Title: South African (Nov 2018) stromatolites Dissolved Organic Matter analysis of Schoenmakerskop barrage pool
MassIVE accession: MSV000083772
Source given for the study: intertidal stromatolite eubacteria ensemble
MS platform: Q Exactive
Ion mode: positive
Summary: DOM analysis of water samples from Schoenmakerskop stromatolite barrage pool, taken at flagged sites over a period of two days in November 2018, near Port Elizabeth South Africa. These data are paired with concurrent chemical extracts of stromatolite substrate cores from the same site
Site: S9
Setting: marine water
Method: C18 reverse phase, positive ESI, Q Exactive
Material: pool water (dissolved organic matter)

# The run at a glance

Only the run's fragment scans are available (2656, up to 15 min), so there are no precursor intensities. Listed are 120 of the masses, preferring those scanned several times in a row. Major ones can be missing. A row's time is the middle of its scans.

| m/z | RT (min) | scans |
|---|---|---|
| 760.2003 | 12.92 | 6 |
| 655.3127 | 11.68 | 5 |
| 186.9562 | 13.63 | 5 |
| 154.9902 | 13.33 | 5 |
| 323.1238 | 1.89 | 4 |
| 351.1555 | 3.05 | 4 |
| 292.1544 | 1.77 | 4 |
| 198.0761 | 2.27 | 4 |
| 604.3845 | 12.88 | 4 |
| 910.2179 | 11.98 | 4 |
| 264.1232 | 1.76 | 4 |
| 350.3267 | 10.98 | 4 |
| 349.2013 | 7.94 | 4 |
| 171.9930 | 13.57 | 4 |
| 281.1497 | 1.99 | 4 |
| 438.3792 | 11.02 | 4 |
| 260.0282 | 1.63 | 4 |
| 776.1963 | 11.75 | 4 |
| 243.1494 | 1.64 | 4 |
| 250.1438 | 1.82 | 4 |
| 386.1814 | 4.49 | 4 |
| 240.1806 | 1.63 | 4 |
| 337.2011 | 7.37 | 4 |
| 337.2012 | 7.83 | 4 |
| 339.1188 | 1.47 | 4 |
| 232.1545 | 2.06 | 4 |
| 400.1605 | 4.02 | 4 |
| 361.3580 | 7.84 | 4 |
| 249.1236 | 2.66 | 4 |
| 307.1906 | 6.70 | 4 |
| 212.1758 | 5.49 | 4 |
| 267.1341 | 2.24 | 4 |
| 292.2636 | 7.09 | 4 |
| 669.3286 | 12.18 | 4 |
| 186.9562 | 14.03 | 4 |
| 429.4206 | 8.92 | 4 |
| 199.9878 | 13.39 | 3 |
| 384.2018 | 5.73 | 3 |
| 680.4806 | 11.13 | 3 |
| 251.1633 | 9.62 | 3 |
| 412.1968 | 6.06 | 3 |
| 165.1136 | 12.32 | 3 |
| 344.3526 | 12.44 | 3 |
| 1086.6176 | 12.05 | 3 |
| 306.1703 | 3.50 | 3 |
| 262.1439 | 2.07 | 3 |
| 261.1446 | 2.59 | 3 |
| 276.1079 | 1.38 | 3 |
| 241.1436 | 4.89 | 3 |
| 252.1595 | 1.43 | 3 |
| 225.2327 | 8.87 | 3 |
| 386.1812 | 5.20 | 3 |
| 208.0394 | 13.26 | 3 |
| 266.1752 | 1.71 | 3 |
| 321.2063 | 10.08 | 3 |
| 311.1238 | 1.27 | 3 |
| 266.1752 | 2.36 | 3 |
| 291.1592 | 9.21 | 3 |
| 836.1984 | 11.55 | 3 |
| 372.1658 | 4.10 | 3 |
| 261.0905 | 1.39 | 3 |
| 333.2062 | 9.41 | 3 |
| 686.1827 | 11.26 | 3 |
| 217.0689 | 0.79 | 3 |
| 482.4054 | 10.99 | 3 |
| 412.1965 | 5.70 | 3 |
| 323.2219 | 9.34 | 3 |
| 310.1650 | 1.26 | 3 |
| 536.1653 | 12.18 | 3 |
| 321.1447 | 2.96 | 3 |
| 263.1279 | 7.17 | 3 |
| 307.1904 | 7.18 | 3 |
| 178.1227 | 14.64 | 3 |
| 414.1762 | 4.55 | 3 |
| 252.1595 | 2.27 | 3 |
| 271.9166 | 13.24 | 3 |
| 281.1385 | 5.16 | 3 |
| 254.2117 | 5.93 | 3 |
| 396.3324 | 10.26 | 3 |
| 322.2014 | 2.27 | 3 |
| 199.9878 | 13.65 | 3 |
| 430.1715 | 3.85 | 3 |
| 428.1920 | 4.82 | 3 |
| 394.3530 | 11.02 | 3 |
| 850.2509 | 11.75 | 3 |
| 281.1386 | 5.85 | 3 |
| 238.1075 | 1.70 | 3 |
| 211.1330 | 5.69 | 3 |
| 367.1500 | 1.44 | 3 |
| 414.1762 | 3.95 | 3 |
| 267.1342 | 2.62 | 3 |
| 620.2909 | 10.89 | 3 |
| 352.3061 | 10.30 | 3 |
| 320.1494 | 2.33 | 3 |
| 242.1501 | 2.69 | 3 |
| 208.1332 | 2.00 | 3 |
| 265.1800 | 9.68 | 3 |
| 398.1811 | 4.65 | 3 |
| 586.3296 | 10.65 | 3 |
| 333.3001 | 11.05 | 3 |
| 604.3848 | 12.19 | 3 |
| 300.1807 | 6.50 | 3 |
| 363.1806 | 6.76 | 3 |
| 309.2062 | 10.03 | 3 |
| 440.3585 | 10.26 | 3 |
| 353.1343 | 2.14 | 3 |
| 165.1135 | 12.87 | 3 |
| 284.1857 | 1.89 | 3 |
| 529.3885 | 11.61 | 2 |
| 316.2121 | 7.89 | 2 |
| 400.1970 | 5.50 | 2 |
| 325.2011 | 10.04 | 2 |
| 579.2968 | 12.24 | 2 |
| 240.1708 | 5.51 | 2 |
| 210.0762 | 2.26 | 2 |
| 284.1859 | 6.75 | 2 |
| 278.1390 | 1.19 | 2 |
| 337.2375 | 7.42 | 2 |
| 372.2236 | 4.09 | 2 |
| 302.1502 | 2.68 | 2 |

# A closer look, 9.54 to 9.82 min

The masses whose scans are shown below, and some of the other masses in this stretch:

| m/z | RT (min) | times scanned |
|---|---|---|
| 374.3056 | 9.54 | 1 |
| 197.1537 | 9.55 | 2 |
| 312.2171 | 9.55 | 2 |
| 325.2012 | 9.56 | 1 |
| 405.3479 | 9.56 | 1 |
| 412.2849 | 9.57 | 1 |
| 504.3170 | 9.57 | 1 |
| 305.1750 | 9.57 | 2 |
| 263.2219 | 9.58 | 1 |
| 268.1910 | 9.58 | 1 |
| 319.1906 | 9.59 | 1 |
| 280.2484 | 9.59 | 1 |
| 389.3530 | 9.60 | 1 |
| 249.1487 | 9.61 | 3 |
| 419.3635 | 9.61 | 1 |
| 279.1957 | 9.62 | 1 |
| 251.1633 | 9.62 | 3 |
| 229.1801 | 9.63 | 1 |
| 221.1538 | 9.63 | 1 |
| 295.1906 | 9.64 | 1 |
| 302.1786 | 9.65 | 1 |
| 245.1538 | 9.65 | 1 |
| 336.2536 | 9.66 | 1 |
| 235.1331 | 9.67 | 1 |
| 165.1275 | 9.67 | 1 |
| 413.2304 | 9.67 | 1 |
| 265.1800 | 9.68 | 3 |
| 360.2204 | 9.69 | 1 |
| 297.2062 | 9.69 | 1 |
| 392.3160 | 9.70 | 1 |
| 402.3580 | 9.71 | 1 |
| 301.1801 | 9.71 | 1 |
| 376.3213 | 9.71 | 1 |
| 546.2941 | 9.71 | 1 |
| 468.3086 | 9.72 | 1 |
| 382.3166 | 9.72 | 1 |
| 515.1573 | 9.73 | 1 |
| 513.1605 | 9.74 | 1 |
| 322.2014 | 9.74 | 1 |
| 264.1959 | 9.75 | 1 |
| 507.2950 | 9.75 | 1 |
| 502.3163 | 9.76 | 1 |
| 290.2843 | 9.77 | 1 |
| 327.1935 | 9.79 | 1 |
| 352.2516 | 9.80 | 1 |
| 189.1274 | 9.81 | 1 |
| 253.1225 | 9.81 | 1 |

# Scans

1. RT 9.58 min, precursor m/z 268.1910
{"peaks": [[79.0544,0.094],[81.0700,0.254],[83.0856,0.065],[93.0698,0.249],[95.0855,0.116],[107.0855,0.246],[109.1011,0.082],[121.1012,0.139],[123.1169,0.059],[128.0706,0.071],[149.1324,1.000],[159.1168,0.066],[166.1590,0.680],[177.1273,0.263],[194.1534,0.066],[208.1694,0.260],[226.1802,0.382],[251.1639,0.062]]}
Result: Composition C15H26NO3+; not identified further. (p = 1.00). Likely class: Carboxylic acids and derivatives.
Peak formulas, by exact mass: 79.0544 C6H7+ (loss of C9H19NO3); 81.0700 C6H9+ (loss of C9H17NO3); 83.0856 C6H11+ (loss of C9H15NO3); 93.0698 C7H9+ (loss of C8H17NO3); 95.0855 C7H11+ (loss of C8H15NO3); 107.0855 C8H11+ (loss of C7H15NO3); 109.1011 C8H13+ (loss of C7H13NO3); 121.1012 C9H13+ (loss of C6H13NO3); 123.1169 C9H15+ (loss of C6H11NO3); 128.0706 C6H10NO2+ (loss of C9H16O); 149.1324 C11H17+ (loss of C4H9NO3); 159.1168 C12H15+; 166.1590 C11H20N+ (loss of C4H6O3); 177.1273 C12H17O+ (loss of C3H9NO2); 194.1534 C12H20NO+ (loss of C3H6O2); 208.1694 C13H22NO+ (loss of C2H4O2); 226.1802 C13H24NO2+ (loss of C2H2O); 251.1639 C15H23O3+ (loss of NH3)

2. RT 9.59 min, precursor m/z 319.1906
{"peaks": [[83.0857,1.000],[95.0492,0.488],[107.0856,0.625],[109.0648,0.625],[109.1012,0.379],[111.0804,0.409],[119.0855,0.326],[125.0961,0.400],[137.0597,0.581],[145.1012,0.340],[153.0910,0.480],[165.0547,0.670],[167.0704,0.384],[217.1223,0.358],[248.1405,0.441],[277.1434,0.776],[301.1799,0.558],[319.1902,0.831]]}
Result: Composition C19H27O4+; not identified further. (p = 0.99).
Peak formulas, by exact mass: 83.0857 C6H11+; 95.0492 C6H7O+; 107.0856 C8H11+; 109.0648 C7H9O+; 109.1012 C8H13+; 111.0804 C7H11O+; 119.0855 C9H11+; 125.0961 C8H13O+ (loss of C11H14O3); 137.0597 C8H9O2+ (loss of C11H18O2); 145.1012 C11H13+ (loss of C8H14O4); 153.0910 C9H13O2+ (loss of C10H14O2); 165.0547 C9H9O3+ (loss of C10H18O); 167.0704 C9H11O3+ (loss of C10H16O); 217.1223 C14H17O2+ (loss of C5H10O2); 248.1405 C15H20O3+•; 277.1434 C16H21O4+ (loss of C3H6); 301.1799 C19H25O3+ (loss of H2O); 319.1902 precursor

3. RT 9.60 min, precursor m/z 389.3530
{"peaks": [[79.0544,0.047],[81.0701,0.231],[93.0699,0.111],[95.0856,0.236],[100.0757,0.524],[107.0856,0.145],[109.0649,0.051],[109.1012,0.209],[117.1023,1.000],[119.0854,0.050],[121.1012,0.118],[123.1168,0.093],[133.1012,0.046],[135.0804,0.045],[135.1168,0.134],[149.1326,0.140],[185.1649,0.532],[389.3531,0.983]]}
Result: Composition C25H45N2O+; not identified further. (p = 0.91). Likely class: Prenol lipids.
Peak formulas, by exact mass: 79.0544 C6H7+; 81.0701 C6H9+; 93.0699 C7H9+; 95.0856 C7H11+; 100.0757 C5H10NO+; 107.0856 C8H11+; 109.0649 C7H9O+; 109.1012 C8H13+; 117.1023 C5H13N2O+; 119.0854 C9H11+; 121.1012 C9H13+; 123.1168 C9H15+; 133.1012 C10H13+; 135.0804 C9H11O+; 135.1168 C10H15+; 149.1326 C11H17+; 185.1649 C10H21N2O+; 389.3531 precursor

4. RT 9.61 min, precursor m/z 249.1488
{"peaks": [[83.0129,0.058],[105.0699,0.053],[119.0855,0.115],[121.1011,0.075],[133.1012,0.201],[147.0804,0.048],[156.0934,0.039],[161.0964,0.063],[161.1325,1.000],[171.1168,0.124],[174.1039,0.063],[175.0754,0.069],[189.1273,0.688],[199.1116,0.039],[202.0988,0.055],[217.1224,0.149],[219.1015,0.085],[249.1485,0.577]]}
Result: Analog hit: Arglabin | C=C1C(=O)OC2C1CCC1(C)OC13CC=C(C)C23 | [M+H]+ | delta +2.0157 | +H2. Ion C15H21O3+, neutral C15H20O3. The formula is firmer than the structure.
Peak formulas, by exact mass: 105.0699 C8H9+ (loss of C7H12O3); 119.0855 C9H11+ (loss of C6H10O3); 133.1012 C10H13+ (loss of C5H8O3); 147.0804 C10H11O+ (loss of C5H10O2); 161.0964 C11H13O+ (loss of C4H8O2); 161.1325 C12H17+ (loss of C3H4O3); 171.1168 C13H15+ (loss of C2H6O3); 189.1273 C13H17O+ (loss of C2H4O2); 249.1485 precursor

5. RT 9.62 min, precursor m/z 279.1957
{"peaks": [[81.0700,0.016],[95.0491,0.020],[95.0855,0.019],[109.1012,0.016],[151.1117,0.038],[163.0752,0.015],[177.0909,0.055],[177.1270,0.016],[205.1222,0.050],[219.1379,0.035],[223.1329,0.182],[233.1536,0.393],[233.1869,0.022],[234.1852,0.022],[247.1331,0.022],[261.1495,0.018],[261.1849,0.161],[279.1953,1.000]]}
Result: Composition C17H27O3+; not identified further. (p = 0.99).
Peak formulas, by exact mass: 81.0700 C6H9+ (loss of C11H18O3); 95.0491 C6H7O+ (loss of C11H20O2); 95.0855 C7H11+ (loss of C10H16O3); 109.1012 C8H13+ (loss of C9H14O3); 151.1117 C10H15O+ (loss of C7H12O2); 177.0909 C11H13O2+ (loss of C6H14O); 177.1270 C12H17O+ (loss of C5H10O2); 205.1222 C13H17O2+ (loss of C4H10O); 219.1379 C14H19O2+ (loss of C3H8O); 223.1329 C13H19O3+ (loss of C4H8); 233.1536 C15H21O2+ (loss of C2H6O); 261.1849 C17H25O2+ (loss of H2O); 279.1953 precursor

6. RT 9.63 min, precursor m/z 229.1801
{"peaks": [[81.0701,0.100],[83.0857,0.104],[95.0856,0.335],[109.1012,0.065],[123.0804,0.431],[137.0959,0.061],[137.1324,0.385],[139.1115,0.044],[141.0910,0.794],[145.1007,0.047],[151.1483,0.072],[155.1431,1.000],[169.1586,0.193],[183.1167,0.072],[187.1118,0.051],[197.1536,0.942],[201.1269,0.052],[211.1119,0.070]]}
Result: Likely formula C13H24O3 ([M+H]+, ion C13H25O3+). (p = 0.98).
Peak formulas, by exact mass: 81.0701 C6H9+ (loss of C7H16O3); 83.0857 C6H11+ (loss of C7H14O3); 95.0856 C7H11+ (loss of C6H14O3); 109.1012 C8H13+ (loss of C5H12O3); 123.0804 C8H11O+; 137.1324 C10H17+ (loss of C3H8O3); 139.1115 C9H15O+ (loss of C4H10O2); 141.0910 C8H13O2+ (loss of C5H12O); 145.1007 C11H13+; 151.1483 C11H19+ (loss of C2H6O3); 155.1431 C10H19O+ (loss of C3H6O2); 169.1586 C11H21O+ (loss of C2H4O2); 197.1536 C12H21O2+ (loss of CH4O)

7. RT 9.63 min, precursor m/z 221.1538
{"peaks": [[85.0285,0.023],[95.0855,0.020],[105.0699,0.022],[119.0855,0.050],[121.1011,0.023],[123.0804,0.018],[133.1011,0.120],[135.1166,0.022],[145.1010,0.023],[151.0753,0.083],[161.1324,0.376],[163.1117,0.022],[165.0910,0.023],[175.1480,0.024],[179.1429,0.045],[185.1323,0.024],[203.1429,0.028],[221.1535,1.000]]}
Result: Composition C14H21O2+; not identified further. (p = 1.00).
Peak formulas, by exact mass: 85.0285 C4H5O2+ (loss of C10H16); 95.0855 C7H11+ (loss of C7H10O2); 105.0699 C8H9+ (loss of C6H12O2); 119.0855 C9H11+ (loss of C5H10O2); 121.1011 C9H13+ (loss of C5H8O2); 123.0804 C8H11O+ (loss of C6H10O); 133.1011 C10H13+ (loss of C4H8O2); 135.1166 C10H15+ (loss of C4H6O2); 145.1010 C11H13+ (loss of C3H8O2); 151.0753 C9H11O2+ (loss of C5H10); 161.1324 C12H17+ (loss of C2H4O2); 163.1117 C11H15O+ (loss of C3H6O); 165.0910 C10H13O2+ (loss of C4H8); 175.1480 C13H19+ (loss of CH2O2); 179.1429 C12H19O+ (loss of C2H2O); 185.1323 C14H17+ (loss of 2 H2O); 203.1429 C14H19O+ (loss of H2O); 221.1535 precursor

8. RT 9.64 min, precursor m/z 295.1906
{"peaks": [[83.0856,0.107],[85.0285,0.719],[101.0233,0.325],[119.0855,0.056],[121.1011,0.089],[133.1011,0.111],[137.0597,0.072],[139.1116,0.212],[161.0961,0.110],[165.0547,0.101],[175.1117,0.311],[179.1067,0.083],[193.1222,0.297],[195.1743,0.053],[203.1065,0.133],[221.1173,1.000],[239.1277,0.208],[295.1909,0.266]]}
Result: Likely formula C17H26O4 ([M+H]+, ion C17H27O4+). (p = 0.86).
Peak formulas, by exact mass: 83.0856 C6H11+; 85.0285 C4H5O2+; 101.0233 C4H5O3+ (loss of C13H22O); 119.0855 C9H11+ (loss of C8H16O4); 121.1011 C9H13+ (loss of C8H14O4); 133.1011 C10H13+ (loss of C7H14O4); 137.0597 C8H9O2+ (loss of C9H18O2); 139.1116 C9H15O+ (loss of C8H12O3); 161.0961 C11H13O+ (loss of C6H14O3); 165.0547 C9H9O3+ (loss of C8H18O); 175.1117 C12H15O+ (loss of C5H12O3); 179.1067 C11H15O2+ (loss of C6H12O2); 193.1222 C12H17O2+ (loss of C5H10O2); 195.1743 C13H23O+ (loss of C4H4O3); 221.1173 C13H17O3+ (loss of C4H10O); 239.1277 C13H19O4+ (loss of C4H8); 295.1909 precursor

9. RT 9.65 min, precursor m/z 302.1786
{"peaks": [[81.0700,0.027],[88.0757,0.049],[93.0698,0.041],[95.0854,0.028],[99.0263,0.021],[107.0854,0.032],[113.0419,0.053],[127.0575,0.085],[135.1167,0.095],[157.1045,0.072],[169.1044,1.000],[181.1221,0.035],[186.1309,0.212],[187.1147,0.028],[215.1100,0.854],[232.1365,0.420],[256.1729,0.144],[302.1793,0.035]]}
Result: Likely formula C15H27NO3S ([M+H]+, ion C15H28NO3S+). (p = 0.96). Likely class: Carboxylic acids and derivatives.
Peak formulas, by exact mass: 88.0757 C4H10NO+; 93.0698 C7H9+; 113.0419 C6H9S+ (loss of C9H19NO3); 127.0575 C7H11S+ (loss of C8H17NO3); 135.1167 C10H15+ (loss of C5H13NO3S); 157.1045 C9H17S+ (loss of C6H11NO3); 169.1044 C10H17S+ (loss of C5H11NO3); 186.1309 C10H20NS+ (loss of C5H8O3); 215.1100 C11H19O2S+ (loss of C4H9NO); 232.1365 C11H22NO2S+ (loss of C4H6O); 256.1729 C14H26NOS+ (loss of CH2O2); 302.1793 precursor

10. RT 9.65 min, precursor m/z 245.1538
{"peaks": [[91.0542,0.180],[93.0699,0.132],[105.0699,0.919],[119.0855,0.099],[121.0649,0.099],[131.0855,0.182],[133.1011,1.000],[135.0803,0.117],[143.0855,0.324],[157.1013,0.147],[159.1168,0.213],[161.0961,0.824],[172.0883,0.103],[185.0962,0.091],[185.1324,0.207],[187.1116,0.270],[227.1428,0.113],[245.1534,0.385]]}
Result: Composition C16H21O2+; not identified further. (p = 1.00).
Peak formulas, by exact mass: 91.0542 C7H7+ (loss of C9H14O2); 93.0699 C7H9+ (loss of C9H12O2); 105.0699 C8H9+ (loss of C8H12O2); 119.0855 C9H11+ (loss of C7H10O2); 121.0649 C8H9O+ (loss of C8H12O); 131.0855 C10H11+ (loss of C6H10O2); 133.1011 C10H13+ (loss of C6H8O2); 135.0803 C9H11O+ (loss of C7H10O); 143.0855 C11H11+ (loss of C5H10O2); 157.1013 C12H13+ (loss of C4H8O2); 159.1168 C12H15+ (loss of C4H6O2); 161.0961 C11H13O+ (loss of C5H8O); 172.0883 C12H12O+•; 185.0962 C13H13O+ (loss of C3H8O); 185.1324 C14H17+ (loss of C2H4O2); 187.1116 C13H15O+ (loss of C3H6O); 227.1428 C16H19O+ (loss of H2O); 245.1534 precursor

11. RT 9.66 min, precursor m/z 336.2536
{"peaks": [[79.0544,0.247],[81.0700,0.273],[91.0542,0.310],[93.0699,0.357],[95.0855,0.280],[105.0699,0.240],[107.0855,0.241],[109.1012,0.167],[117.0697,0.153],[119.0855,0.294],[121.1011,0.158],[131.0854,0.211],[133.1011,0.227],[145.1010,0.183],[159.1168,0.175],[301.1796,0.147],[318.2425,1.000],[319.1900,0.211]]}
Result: Composition C20H34NO3+; not identified further. (p = 1.00).
Peak formulas, by exact mass: 79.0544 C6H7+; 81.0700 C6H9+; 91.0542 C7H7+; 93.0699 C7H9+; 95.0855 C7H11+; 105.0699 C8H9+; 107.0855 C8H11+; 109.1012 C8H13+; 117.0697 C9H9+; 119.0855 C9H11+; 121.1011 C9H13+; 131.0854 C10H11+; 133.1011 C10H13+; 145.1010 C11H13+ (loss of C9H21NO3); 159.1168 C12H15+ (loss of C8H19NO3); 318.2425 C20H32NO2+ (loss of H2O)

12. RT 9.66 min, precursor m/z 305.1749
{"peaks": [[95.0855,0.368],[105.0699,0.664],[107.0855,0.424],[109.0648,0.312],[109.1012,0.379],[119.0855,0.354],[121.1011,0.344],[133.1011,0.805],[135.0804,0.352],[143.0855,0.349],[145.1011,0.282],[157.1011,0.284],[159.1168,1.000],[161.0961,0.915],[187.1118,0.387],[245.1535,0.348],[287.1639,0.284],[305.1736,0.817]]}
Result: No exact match. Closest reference: Eremofortin B, CC(C)=C1CC2(C)C(=CC1=O)C1OC1C(O)C2C ([M+H]+ 249.1485), shifted by +56.0262 (+C3H4O). Ion C18H25O4+, neutral C18H24O4. The link is tentative.
Peak formulas, by exact mass: 95.0855 C7H11+; 105.0699 C8H9+; 107.0855 C8H11+ (loss of C10H14O4); 109.0648 C7H9O+ (loss of C11H16O3); 119.0855 C9H11+ (loss of C9H14O4); 121.1011 C9H13+ (loss of C9H12O4); 133.1011 C10H13+ (loss of C8H12O4); 135.0804 C9H11O+ (loss of C9H14O3); 143.0855 C11H11+ (loss of C7H14O4); 145.1011 C11H13+ (loss of C7H12O4); 157.1011 C12H13+ (loss of C6H12O4); 159.1168 C12H15+ (loss of C6H10O4); 161.0961 C11H13O+ (loss of C7H12O3); 187.1118 C13H15O+ (loss of C5H10O3); 245.1535 C16H21O2+ (loss of C2H4O2); 305.1736 precursor

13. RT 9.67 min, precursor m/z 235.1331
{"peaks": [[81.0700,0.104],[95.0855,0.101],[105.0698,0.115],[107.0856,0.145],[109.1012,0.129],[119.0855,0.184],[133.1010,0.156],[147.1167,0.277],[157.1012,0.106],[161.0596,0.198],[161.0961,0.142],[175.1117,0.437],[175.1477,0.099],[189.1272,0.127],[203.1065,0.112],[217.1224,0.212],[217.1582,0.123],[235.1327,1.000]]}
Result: Composition C14H19O3+; not identified further. (p = 1.00).
Peak formulas, by exact mass: 81.0700 C6H9+ (loss of C8H10O3); 95.0855 C7H11+ (loss of C7H8O3); 105.0698 C8H9+ (loss of C6H10O3); 107.0856 C8H11+ (loss of C6H8O3); 109.1012 C8H13+ (loss of C6H6O3); 119.0855 C9H11+ (loss of C5H8O3); 133.1010 C10H13+ (loss of C4H6O3); 147.1167 C11H15+ (loss of C3H4O3); 157.1012 C12H13+ (loss of C2H6O3); 161.0596 C10H9O2+ (loss of C4H10O); 161.0961 C11H13O+ (loss of C3H6O2); 175.1117 C12H15O+ (loss of C2H4O2); 189.1272 C13H17O+ (loss of CH2O2); 203.1065 C13H15O2+ (loss of CH4O); 217.1224 C14H17O2+ (loss of H2O); 235.1327 precursor

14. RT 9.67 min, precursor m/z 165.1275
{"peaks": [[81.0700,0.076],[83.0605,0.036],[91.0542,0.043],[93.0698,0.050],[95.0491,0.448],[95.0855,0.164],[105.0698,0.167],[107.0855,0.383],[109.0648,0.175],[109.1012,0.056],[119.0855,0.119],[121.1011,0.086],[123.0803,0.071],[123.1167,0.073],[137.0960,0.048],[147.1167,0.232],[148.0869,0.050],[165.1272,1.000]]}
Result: Composition C11H17O+; not identified further. (p = 1.00).
Peak formulas, by exact mass: 81.0700 C6H9+ (loss of C5H8O); 91.0542 C7H7+ (loss of C4H10O); 93.0698 C7H9+ (loss of C4H8O); 95.0491 C6H7O+ (loss of C5H10); 95.0855 C7H11+ (loss of C4H6O); 105.0698 C8H9+ (loss of C3H8O); 107.0855 C8H11+ (loss of C3H6O); 109.0648 C7H9O+ (loss of C4H8); 109.1012 C8H13+ (loss of C3H4O); 119.0855 C9H11+ (loss of C2H6O); 121.1011 C9H13+ (loss of C2H4O); 123.0803 C8H11O+ (loss of C3H6); 123.1167 C9H15+ (loss of C2H2O); 137.0960 C9H13O+ (loss of C2H4); 147.1167 C11H15+ (loss of H2O); 165.1272 precursor

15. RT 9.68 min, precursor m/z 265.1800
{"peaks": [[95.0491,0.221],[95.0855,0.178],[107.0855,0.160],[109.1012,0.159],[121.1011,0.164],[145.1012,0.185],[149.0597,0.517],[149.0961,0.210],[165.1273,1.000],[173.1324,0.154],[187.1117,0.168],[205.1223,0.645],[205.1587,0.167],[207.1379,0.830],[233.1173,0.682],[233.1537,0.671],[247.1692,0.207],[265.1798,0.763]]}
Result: Composition C16H25O3+; not identified further. (p = 1.00).
Peak formulas, by exact mass: 95.0491 C6H7O+ (loss of C10H18O2); 95.0855 C7H11+ (loss of C9H14O3); 107.0855 C8H11+ (loss of C8H14O3); 109.1012 C8H13+ (loss of C8H12O3); 121.1011 C9H13+ (loss of C7H12O3); 145.1012 C11H13+ (loss of C5H12O3); 149.0597 C9H9O2+ (loss of C7H16O); 149.0961 C10H13O+ (loss of C6H12O2); 165.1273 C11H17O+ (loss of C5H8O2); 173.1324 C13H17+ (loss of C3H8O3); 187.1117 C13H15O+; 205.1223 C13H17O2+ (loss of C3H8O); 205.1587 C14H21O+ (loss of C2H4O2); 207.1379 C13H19O2+ (loss of C3H6O); 233.1537 C15H21O2+ (loss of CH4O); 247.1692 C16H23O2+ (loss of H2O); 265.1798 precursor

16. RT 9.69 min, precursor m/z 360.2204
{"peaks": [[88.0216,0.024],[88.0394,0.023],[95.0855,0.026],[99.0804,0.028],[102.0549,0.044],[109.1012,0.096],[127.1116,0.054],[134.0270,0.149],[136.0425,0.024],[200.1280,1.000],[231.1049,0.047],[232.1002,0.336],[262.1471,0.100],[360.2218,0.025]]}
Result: Tentative composition C18H34NO4S+. (p = 0.67).
Peak formulas, by exact mass: 102.0549 C4H8NO2+; 109.1012 C8H13+; 127.1116 C8H15O+; 134.0270 C4H8NO2S+; 200.1280 C10H18NO3+ (loss of C8H16OS); 231.1049 C11H19O3S+ (loss of C7H15NO); 232.1002 C10H18NO3S+ (loss of C8H16O); 262.1471 C12H24NO3S+ (loss of C6H10O); 360.2218 precursor

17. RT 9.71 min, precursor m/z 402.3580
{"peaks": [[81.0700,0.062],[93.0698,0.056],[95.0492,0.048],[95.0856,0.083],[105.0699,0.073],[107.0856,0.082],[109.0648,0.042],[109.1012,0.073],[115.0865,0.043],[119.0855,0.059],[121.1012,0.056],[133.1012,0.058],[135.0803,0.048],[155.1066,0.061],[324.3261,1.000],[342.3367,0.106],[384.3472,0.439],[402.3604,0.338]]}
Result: Tentative composition C23H48NO4+. This ion alone may not settle the call. (p = 0.75).
Peak formulas, by exact mass: 81.0700 C6H9+; 93.0698 C7H9+; 95.0492 C6H7O+; 95.0856 C7H11+; 105.0699 C8H9+; 107.0856 C8H11+; 109.0648 C7H9O+; 109.1012 C8H13+; 119.0855 C9H11+; 121.1012 C9H13+; 133.1012 C10H13+; 135.0803 C9H11O+; 155.1066 C9H15O2+; 324.3261 C21H42NO+ (loss of C2H6O3); 342.3367 C21H44NO2+ (loss of C2H4O2); 384.3472 C23H46NO3+ (loss of H2O); 402.3604 precursor

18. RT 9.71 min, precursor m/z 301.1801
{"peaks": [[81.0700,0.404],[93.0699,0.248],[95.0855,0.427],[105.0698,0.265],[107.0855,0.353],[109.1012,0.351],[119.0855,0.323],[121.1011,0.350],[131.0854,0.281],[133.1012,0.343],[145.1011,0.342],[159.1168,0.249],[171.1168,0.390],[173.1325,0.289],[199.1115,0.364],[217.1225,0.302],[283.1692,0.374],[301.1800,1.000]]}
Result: Composition C19H25O3+; not identified further. (p = 1.00).
Peak formulas, by exact mass: 81.0700 C6H9+; 93.0699 C7H9+; 95.0855 C7H11+; 105.0698 C8H9+ (loss of C11H16O3); 107.0855 C8H11+ (loss of C11H14O3); 109.1012 C8H13+ (loss of C11H12O3); 119.0855 C9H11+ (loss of C10H14O3); 121.1011 C9H13+ (loss of C10H12O3); 131.0854 C10H11+ (loss of C9H14O3); 133.1012 C10H13+ (loss of C9H12O3); 145.1011 C11H13+ (loss of C8H12O3); 159.1168 C12H15+ (loss of C7H10O3); 171.1168 C13H15+ (loss of C6H10O3); 173.1325 C13H17+ (loss of C6H8O3); 199.1115 C14H15O+ (loss of C5H10O2); 217.1225 C14H17O2+ (loss of C5H8O); 283.1692 C19H23O2+ (loss of H2O); 301.1800 precursor

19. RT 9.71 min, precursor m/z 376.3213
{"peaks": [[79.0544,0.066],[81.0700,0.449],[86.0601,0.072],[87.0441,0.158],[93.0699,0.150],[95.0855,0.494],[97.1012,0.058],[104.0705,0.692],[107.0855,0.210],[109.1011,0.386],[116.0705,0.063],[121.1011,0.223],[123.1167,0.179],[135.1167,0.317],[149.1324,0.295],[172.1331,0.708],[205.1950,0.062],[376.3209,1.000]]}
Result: Likely formula C24H41NO2 ([M+H]+, ion C24H42NO2+). (p = 0.94).
Peak formulas, by exact mass: 79.0544 C6H7+; 81.0700 C6H9+; 86.0601 C4H8NO+; 87.0441 C4H7O2+; 93.0699 C7H9+; 95.0855 C7H11+; 97.1012 C7H13+; 104.0705 C4H10NO2+; 107.0855 C8H11+; 109.1011 C8H13+; 116.0705 C5H10NO2+; 121.1011 C9H13+; 123.1167 C9H15+; 135.1167 C10H15+; 149.1324 C11H17+; 172.1331 C9H18NO2+; 205.1950 C15H25+ (loss of C9H17NO2); 376.3209 precursor

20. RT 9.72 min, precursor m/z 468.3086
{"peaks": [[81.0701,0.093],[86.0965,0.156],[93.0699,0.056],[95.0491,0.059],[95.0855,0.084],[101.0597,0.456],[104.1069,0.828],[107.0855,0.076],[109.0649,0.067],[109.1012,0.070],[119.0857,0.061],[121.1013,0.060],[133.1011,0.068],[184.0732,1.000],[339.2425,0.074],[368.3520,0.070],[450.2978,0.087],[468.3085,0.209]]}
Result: LPC 14:0, C22H46NO7P, [M+H]+; lysophosphatidylcholine by its class-specific fragments.
Peak formulas, by exact mass: 81.0701 C6H9+; 86.0965 C5H12N+; 93.0699 C7H9+; 95.0491 C6H7O+; 95.0855 C7H11+; 101.0597 C5H9O2+; 104.1069 C5H14NO+; 107.0855 C8H11+; 109.0649 C7H9O+; 109.1012 C8H13+; 119.0857 C9H11+; 121.1013 C9H13+; 133.1011 C10H13+; 184.0732 C5H15NO4P+; 450.2978 C22H45NO6P+ (loss of H2O); 468.3085 precursor

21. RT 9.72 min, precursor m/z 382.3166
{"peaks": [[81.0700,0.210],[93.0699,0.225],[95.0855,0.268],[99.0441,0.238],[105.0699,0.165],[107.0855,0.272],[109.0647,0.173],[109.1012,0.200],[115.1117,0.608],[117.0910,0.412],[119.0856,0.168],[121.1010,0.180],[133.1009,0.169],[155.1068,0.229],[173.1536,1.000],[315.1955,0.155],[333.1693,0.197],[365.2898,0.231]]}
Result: Likely formula C19H40O6 ([M+NH4]+, ion C19H44NO6+). (p = 0.95). Likely class: Organooxygen compounds.
Chance of each structure for C19H40O6 [M+NH4]+: 7% 5,8,11,14-tetramethyl-4,7,10,13,16-pentaoxaicosan-2-ol, CCCCOCC(C)OCC(C)OCC(C)OCC(C)OCC(C)O; 4% CCCCOC(C)COC(C)COC(C)COC(C)COC(C)CO; 89% something else
Peak formulas, by exact mass: 81.0700 C6H9+; 93.0699 C7H9+; 95.0855 C7H11+; 99.0441 C5H7O2+; 105.0699 C8H9+; 107.0855 C8H11+; 109.0647 C7H9O+; 109.1012 C8H13+; 115.1117 C7H15O+; 117.0910 C6H13O2+; 119.0856 C9H11+; 121.1010 C9H13+; 133.1009 C10H13+; 155.1068 C9H15O2+; 173.1536 C10H21O2+; 365.2898 C19H41O6+ (loss of NH3)

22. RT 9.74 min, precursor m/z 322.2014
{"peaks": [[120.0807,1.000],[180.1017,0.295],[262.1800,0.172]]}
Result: Likely formula C18H27NO4 ([M+H]+, ion C18H28NO4+). (p = 0.99). Likely class: Carboxylic acids and derivatives.
Chance of each structure for C18H27NO4 [M+H]+: 11% CCCCCC(O)CC(=O)NC(Cc1ccccc1)C(=O)OC (in silico); 89% something else
Peak formulas, by exact mass: 120.0807 C8H10N+; 180.1017 C10H14NO2+ (loss of C8H14O2); 262.1800 C16H24NO2+ (loss of C2H4O2)

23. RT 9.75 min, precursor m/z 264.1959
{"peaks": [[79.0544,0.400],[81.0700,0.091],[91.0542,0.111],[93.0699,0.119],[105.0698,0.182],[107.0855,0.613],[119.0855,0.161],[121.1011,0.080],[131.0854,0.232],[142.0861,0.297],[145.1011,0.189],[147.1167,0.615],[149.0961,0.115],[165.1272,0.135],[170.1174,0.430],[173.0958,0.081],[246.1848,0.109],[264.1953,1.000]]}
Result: Composition C16H26NO2+; not identified further. (p = 1.00).
Peak formulas, by exact mass: 79.0544 C6H7+ (loss of C10H19NO2); 81.0700 C6H9+ (loss of C10H17NO2); 91.0542 C7H7+ (loss of C9H19NO2); 93.0699 C7H9+ (loss of C9H17NO2); 105.0698 C8H9+ (loss of C8H17NO2); 107.0855 C8H11+ (loss of C8H15NO2); 119.0855 C9H11+ (loss of C7H15NO2); 121.1011 C9H13+ (loss of C7H13NO2); 131.0854 C10H11+ (loss of C6H15NO2); 142.0861 C7H12NO2+ (loss of C9H14); 145.1011 C11H13+ (loss of C5H13NO2); 147.1167 C11H15+ (loss of C5H11NO2); 149.0961 C10H13O+ (loss of C6H13NO); 165.1272 C11H17O+ (loss of C5H9NO); 170.1174 C9H16NO2+ (loss of C7H10); 246.1848 C16H24NO+ (loss of H2O); 264.1953 precursor

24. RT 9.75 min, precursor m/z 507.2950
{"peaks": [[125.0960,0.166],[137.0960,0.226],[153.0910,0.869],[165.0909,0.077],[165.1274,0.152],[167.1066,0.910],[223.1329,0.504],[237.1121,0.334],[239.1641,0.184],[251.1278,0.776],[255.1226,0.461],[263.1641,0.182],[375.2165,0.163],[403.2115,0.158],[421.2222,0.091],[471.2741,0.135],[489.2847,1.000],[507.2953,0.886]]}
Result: Composition C28H43O8+; not identified further. (p = 1.00). Likely class: Pyrans.
Peak formulas, by exact mass: 125.0960 C8H13O+; 137.0960 C9H13O+; 153.0910 C9H13O2+; 165.0909 C10H13O2+; 165.1274 C11H17O+; 167.1066 C10H15O2+; 223.1329 C13H19O3+; 237.1121 C13H17O4+; 239.1641 C14H23O3+; 251.1278 C14H19O4+; 255.1226 C13H19O5+; 263.1641 C16H23O3+; 375.2165 C22H31O5+ (loss of C6H12O3); 403.2115 C23H31O6+ (loss of C5H12O2); 421.2222 C23H33O7+ (loss of C5H10O); 471.2741 C28H39O6+ (loss of 2 H2O); 489.2847 C28H41O7+ (loss of H2O); 507.2953 precursor

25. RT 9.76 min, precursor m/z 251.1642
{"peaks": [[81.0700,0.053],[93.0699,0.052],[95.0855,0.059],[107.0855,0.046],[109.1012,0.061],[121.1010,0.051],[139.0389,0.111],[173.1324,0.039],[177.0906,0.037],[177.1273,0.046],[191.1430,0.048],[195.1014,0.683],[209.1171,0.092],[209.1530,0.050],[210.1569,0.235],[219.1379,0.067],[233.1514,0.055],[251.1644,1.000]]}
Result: Likely formula C15H22O3 ([M+H]+, ion C15H23O3+). (p = 0.94).
Peak formulas, by exact mass: 81.0700 C6H9+ (loss of C9H14O3); 93.0699 C7H9+ (loss of C8H14O3); 95.0855 C7H11+ (loss of C8H12O3); 107.0855 C8H11+ (loss of C7H12O3); 109.1012 C8H13+ (loss of C7H10O3); 121.1010 C9H13+ (loss of C6H10O3); 139.0389 C7H7O3+ (loss of C8H16); 173.1324 C13H17+ (loss of C2H6O3); 177.0906 C11H13O2+ (loss of C4H10O); 177.1273 C12H17O+ (loss of C3H6O2); 191.1430 C13H19O+ (loss of C2H4O2); 195.1014 C11H15O3+ (loss of C4H8); 209.1171 C12H17O3+ (loss of C3H6); 209.1530 C13H21O2+ (loss of C2H2O); 219.1379 C14H19O2+ (loss of CH4O); 251.1644 precursor

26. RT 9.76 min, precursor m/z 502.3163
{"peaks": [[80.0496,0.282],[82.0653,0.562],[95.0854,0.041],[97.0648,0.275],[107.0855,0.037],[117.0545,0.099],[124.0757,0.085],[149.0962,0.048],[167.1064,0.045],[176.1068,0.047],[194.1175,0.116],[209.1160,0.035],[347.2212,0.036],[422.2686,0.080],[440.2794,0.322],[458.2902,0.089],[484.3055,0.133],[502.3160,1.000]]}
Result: Composition C29H44NO6+; not identified further. (p = 0.98).
Peak formulas, by exact mass: 80.0496 C5H6N+; 82.0653 C5H8N+; 95.0854 C7H11+; 97.0648 C6H9O+; 107.0855 C8H11+; 117.0545 C5H9O3+; 124.0757 C7H10NO+; 149.0962 C10H13O+; 167.1064 C10H15O2+; 176.1068 C11H14NO+; 194.1175 C11H16NO2+; 347.2212 C21H31O4+ (loss of C8H13NO2); 422.2686 C27H36NO3+; 440.2794 C27H38NO4+ (loss of C2H6O2); 458.2902 C27H40NO5+ (loss of C2H4O); 484.3055 C29H42NO5+ (loss of H2O); 502.3160 precursor

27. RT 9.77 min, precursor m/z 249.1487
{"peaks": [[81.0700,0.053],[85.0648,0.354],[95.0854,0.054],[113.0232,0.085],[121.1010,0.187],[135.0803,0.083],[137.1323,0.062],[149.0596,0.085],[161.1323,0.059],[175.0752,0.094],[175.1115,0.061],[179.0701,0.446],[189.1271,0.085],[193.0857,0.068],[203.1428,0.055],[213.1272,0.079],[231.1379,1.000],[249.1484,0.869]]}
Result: Likely formula C15H20O3 ([M+H]+, ion C15H21O3+). (p = 0.89).
Peak formulas, by exact mass: 81.0700 C6H9+ (loss of C9H12O3); 85.0648 C5H9O+ (loss of C10H12O2); 95.0854 C7H11+ (loss of C8H10O3); 113.0232 C5H5O3+ (loss of C10H16); 121.1010 C9H13+ (loss of C6H8O3); 135.0803 C9H11O+ (loss of C6H10O2); 137.1323 C10H17+ (loss of C5H4O3); 149.0596 C9H9O2+ (loss of C6H12O); 161.1323 C12H17+ (loss of C3H4O3); 175.0752 C11H11O2+ (loss of C4H10O); 175.1115 C12H15O+ (loss of C3H6O2); 179.0701 C10H11O3+ (loss of C5H10); 189.1271 C13H17O+ (loss of C2H4O2); 193.0857 C11H13O3+ (loss of C4H8); 203.1428 C14H19O+ (loss of CH2O2); 213.1272 C15H17O+ (loss of 2 H2O); 231.1379 C15H19O2+ (loss of H2O); 249.1484 precursor

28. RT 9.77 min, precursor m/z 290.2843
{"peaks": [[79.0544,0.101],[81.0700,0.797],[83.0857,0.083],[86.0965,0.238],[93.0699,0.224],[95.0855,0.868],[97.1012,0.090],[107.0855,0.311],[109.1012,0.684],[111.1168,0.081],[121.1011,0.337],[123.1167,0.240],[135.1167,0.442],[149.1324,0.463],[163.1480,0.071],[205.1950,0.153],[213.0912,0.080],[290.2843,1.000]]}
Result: Composition C20H36N+; not identified further. (p = 1.00).
Peak formulas, by exact mass: 79.0544 C6H7+; 81.0700 C6H9+; 83.0857 C6H11+; 86.0965 C5H12N+; 93.0699 C7H9+ (loss of C13H27N); 95.0855 C7H11+ (loss of C13H25N); 97.1012 C7H13+ (loss of C13H23N); 107.0855 C8H11+ (loss of C12H25N); 109.1012 C8H13+ (loss of C12H23N); 111.1168 C8H15+ (loss of C12H21N); 121.1011 C9H13+ (loss of C11H23N); 123.1167 C9H15+ (loss of C11H21N); 135.1167 C10H15+ (loss of C10H21N); 149.1324 C11H17+ (loss of C9H19N); 163.1480 C12H19+ (loss of C8H17N); 205.1950 C15H25+ (loss of C5H11N); 290.2843 precursor

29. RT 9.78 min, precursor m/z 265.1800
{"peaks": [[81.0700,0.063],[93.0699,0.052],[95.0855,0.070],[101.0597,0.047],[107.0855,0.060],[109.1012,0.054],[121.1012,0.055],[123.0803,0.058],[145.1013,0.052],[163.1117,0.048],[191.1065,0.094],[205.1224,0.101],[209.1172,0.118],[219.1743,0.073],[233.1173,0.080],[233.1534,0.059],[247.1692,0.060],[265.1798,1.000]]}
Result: Composition C16H25O3+; not identified further. (p = 0.99).
Peak formulas, by exact mass: 81.0700 C6H9+ (loss of C10H16O3); 93.0699 C7H9+ (loss of C9H16O3); 95.0855 C7H11+ (loss of C9H14O3); 101.0597 C5H9O2+ (loss of C11H16O); 107.0855 C8H11+ (loss of C8H14O3); 109.1012 C8H13+ (loss of C8H12O3); 121.1012 C9H13+ (loss of C7H12O3); 123.0803 C8H11O+ (loss of C8H14O2); 145.1013 C11H13+ (loss of C5H12O3); 163.1117 C11H15O+ (loss of C5H10O2); 191.1065 C12H15O2+ (loss of C4H10O); 205.1224 C13H17O2+ (loss of C3H8O); 209.1172 C12H17O3+ (loss of C4H8); 219.1743 C15H23O+ (loss of CH2O2); 233.1534 C15H21O2+ (loss of CH4O); 247.1692 C16H23O2+ (loss of H2O); 265.1798 precursor

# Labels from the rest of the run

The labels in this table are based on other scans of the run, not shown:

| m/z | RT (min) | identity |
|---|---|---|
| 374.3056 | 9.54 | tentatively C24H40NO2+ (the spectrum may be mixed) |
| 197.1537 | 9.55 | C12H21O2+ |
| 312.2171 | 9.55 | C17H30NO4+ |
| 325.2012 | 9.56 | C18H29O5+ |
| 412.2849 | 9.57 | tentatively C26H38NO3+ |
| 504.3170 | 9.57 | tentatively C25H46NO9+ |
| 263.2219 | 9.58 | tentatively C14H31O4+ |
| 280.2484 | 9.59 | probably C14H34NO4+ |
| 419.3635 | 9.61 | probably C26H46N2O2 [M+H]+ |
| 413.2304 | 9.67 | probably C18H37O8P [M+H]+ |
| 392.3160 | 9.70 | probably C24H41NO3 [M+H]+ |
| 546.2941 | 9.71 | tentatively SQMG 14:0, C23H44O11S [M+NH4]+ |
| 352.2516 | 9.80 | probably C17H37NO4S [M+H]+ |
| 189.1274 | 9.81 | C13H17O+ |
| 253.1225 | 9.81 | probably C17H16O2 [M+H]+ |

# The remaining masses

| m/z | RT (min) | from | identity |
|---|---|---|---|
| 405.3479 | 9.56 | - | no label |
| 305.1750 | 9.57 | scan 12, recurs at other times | probably C18H24O4 [M+H]+ (perhaps background, or a peak's tail) |
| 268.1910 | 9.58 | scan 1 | C15H26NO3+ |
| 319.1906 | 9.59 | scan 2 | C19H27O4+ |
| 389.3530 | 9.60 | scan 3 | C25H45N2O+ |
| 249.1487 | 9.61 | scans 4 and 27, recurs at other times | probably C15H20O3 [M+H]+ (perhaps background, or a peak's tail) |
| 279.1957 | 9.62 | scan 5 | C17H27O3+ |
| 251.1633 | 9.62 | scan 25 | probably C15H22O3 [M+H]+ |
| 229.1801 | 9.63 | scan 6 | probably C13H24O3 [M+H]+ |
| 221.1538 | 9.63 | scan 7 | C14H21O2+ |
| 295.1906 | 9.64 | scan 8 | probably C17H26O4 [M+H]+ |
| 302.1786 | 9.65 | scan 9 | probably C15H27NO3S [M+H]+ |
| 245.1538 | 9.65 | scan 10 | C16H21O2+ |
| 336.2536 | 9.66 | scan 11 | C20H34NO3+ |
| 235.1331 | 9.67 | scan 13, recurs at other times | C14H19O3+ (perhaps background, or a peak's tail) |
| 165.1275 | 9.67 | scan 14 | C11H17O+ |
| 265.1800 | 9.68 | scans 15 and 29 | C16H25O3+ |
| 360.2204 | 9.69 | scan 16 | tentatively C18H34NO4S+ |
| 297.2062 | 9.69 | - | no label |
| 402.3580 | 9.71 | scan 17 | tentatively C23H48NO4+ |
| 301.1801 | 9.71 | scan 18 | C19H25O3+ |
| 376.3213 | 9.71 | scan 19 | probably C24H41NO2 [M+H]+ |
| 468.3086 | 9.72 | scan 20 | LPC 14:0, C22H46NO7P [M+H]+ |
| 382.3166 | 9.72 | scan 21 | probably C19H40O6 [M+NH4]+ |
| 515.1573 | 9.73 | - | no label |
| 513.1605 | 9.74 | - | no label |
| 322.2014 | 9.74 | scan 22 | probably C18H27NO4 [M+H]+ |
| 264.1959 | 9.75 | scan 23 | C16H26NO2+ |
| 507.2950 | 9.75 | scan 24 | C28H43O8+ |
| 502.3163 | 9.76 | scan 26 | C29H44NO6+ |
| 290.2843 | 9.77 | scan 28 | C20H36N+ |
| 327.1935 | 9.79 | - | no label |